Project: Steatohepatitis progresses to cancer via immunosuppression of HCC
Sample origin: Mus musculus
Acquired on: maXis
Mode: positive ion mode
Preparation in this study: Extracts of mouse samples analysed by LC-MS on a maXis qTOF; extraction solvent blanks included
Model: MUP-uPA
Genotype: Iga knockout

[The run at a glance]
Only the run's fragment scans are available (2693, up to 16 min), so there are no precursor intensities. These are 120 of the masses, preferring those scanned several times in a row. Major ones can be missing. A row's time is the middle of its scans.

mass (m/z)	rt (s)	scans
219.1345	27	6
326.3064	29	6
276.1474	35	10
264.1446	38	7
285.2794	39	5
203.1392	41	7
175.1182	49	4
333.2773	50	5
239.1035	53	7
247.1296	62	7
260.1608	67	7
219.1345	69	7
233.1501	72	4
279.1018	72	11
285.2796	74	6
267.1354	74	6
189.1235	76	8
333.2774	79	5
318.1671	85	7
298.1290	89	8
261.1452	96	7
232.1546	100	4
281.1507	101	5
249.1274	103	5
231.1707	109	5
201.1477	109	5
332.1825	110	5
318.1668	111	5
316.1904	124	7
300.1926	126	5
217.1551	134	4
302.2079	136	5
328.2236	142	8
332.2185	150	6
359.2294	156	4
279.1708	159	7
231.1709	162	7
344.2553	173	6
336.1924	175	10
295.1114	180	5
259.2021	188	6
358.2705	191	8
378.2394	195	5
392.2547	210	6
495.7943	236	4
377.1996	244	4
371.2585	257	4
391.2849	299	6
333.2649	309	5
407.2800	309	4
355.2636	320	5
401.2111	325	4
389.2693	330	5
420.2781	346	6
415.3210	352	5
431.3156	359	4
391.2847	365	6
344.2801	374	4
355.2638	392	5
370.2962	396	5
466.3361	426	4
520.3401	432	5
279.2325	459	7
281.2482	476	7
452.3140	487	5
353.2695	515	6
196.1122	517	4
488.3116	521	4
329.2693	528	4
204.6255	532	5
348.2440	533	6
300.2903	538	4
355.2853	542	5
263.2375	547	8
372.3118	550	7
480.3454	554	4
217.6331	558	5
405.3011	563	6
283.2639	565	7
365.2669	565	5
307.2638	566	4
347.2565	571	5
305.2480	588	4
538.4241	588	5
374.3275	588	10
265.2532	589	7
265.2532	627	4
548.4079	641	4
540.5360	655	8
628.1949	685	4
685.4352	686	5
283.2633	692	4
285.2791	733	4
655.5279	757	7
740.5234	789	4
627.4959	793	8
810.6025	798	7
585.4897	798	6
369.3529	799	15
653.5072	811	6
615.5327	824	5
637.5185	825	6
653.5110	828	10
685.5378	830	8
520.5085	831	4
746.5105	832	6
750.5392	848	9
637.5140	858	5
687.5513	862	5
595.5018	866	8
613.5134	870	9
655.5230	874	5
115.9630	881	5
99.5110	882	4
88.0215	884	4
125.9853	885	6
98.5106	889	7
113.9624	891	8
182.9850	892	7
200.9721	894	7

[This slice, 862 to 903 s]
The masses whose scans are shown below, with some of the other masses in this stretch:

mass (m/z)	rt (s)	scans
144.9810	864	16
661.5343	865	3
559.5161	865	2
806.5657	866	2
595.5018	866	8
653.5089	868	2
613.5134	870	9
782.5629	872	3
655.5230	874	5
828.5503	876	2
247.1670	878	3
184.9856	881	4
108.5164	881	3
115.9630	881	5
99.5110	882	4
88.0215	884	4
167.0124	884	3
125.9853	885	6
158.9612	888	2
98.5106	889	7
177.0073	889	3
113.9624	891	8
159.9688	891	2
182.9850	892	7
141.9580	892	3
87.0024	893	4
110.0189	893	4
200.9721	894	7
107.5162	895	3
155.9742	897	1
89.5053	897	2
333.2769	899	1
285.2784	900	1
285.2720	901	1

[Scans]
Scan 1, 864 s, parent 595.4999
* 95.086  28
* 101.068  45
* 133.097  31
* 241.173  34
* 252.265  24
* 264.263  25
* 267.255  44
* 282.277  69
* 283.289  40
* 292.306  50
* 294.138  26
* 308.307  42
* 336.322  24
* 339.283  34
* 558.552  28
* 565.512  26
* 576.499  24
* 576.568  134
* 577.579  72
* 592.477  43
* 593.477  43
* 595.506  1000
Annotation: Fragments with one fitting formula: 133.097 C5H13N2O2+, 95.086 C7H11+.

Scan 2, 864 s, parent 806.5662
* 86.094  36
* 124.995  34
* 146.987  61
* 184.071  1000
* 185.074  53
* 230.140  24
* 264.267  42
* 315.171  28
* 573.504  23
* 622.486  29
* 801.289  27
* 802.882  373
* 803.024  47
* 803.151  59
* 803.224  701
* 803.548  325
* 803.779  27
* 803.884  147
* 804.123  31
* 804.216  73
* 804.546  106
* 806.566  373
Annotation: Ion formula C46H81NO8P+; adduct and structure open.

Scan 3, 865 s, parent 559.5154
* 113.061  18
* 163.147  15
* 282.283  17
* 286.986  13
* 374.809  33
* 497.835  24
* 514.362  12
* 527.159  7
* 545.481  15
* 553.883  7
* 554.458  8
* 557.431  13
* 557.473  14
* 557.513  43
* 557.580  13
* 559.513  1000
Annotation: Best ion formula, uncertain: C34H68N2NaO2+. Another ion of the same compound would help confirm this.

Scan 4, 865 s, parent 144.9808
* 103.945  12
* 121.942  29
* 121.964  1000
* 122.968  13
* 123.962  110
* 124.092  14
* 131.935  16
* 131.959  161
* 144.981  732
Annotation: Likely inorganic or metal-containing ion.

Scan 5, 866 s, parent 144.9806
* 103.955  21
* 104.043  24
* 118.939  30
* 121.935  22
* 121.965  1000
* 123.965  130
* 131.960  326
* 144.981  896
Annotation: Likely inorganic or metal-containing ion.

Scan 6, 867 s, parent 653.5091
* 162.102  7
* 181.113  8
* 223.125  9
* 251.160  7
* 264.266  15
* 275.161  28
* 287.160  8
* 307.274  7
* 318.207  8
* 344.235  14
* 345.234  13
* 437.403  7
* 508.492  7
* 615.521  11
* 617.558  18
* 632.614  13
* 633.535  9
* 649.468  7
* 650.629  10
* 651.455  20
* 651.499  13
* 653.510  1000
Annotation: Best ion formula, uncertain: C40H70NaO5+. Another ion of the same compound would help confirm this.

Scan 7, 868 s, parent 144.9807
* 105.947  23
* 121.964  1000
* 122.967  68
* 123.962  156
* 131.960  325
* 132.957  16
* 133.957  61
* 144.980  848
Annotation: Likely inorganic or metal-containing ion.

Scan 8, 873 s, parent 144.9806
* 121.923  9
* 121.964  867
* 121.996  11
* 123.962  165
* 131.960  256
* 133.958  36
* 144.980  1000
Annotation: Likely inorganic or metal-containing ion.

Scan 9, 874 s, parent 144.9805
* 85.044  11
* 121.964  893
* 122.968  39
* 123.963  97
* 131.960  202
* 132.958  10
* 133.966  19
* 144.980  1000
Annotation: Likely inorganic or metal-containing ion.

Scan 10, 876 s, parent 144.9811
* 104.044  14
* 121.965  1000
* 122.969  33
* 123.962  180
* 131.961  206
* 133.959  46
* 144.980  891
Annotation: Likely inorganic or metal-containing ion.

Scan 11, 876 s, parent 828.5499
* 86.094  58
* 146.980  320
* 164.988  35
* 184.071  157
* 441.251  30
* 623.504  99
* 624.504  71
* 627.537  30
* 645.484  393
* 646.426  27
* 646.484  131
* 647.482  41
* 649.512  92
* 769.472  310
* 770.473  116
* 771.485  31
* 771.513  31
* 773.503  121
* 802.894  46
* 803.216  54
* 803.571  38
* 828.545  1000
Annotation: Ion formula C46H80NNaO8P+; adduct and structure open. Class: Glycerophospholipids.
Peaks:
  m/z 146.980 C2H5NaO4P+
  m/z 441.251 C25H39NaO3P+
  m/z 623.504 C41H67O4+
  m/z 828.545 C46H80NNaO8P+ (precursor)

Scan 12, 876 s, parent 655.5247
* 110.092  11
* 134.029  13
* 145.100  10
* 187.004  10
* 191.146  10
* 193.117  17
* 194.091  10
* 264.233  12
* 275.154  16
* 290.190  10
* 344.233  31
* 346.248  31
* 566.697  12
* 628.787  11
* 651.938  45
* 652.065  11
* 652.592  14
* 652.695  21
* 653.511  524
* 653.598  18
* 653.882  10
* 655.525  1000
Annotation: Best ion formula, uncertain: C40H72NaO5+. A better scan would help confirm this.

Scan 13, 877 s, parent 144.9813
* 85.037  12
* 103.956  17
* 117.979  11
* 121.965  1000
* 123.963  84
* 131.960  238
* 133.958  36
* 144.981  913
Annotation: Likely inorganic or metal-containing ion.

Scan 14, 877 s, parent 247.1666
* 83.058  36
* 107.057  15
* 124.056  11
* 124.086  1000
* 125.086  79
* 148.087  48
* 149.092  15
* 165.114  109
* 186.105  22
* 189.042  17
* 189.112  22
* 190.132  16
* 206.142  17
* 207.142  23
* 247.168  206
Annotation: Ion formula C12H19N6+; adduct and structure open. A better scan would help confirm this.

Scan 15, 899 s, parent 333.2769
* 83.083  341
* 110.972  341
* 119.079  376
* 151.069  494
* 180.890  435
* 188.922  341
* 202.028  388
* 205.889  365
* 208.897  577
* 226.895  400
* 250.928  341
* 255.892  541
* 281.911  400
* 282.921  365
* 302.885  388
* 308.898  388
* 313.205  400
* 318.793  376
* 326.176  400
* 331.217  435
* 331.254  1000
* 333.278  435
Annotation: Ion formula C20H38NaO2+; adduct and structure open. Another ion of the same compound would help confirm this. Some main peaks are unassigned, so the spectrum may be mixed.

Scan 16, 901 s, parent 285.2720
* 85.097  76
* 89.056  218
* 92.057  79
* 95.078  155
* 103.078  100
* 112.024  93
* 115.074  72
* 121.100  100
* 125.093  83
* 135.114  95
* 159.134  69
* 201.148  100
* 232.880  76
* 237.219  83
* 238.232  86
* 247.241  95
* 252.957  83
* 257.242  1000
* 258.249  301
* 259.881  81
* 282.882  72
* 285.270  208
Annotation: No annotation.

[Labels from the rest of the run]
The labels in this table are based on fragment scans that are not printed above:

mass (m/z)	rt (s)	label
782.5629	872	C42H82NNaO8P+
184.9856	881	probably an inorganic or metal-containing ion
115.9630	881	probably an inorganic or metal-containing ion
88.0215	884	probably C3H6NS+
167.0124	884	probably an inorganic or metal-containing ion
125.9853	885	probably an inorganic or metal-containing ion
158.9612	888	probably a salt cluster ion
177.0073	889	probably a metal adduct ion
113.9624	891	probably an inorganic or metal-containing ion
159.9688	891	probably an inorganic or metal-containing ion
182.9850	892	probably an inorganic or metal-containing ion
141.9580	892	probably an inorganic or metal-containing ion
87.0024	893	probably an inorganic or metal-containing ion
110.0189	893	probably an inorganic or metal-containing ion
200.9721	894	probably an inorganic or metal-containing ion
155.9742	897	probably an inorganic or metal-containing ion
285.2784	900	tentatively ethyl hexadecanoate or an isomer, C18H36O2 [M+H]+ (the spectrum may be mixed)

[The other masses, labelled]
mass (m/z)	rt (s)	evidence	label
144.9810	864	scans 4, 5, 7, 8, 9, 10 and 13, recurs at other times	probably an inorganic or metal-containing ion (perhaps background, or a peak's tail)
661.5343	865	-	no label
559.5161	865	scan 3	tentatively C34H68N2NaO2+
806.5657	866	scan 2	probably C46H81NO8P+
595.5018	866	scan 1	no label
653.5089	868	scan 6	tentatively C40H70NaO5+
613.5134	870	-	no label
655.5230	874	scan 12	tentatively C40H72NaO5+
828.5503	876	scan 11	C46H80NNaO8P+
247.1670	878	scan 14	probably C12H19N6+
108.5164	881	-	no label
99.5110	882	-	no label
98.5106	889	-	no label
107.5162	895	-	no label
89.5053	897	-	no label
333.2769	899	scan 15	probably C20H38NaO2+ (the spectrum may be mixed)
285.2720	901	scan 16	no label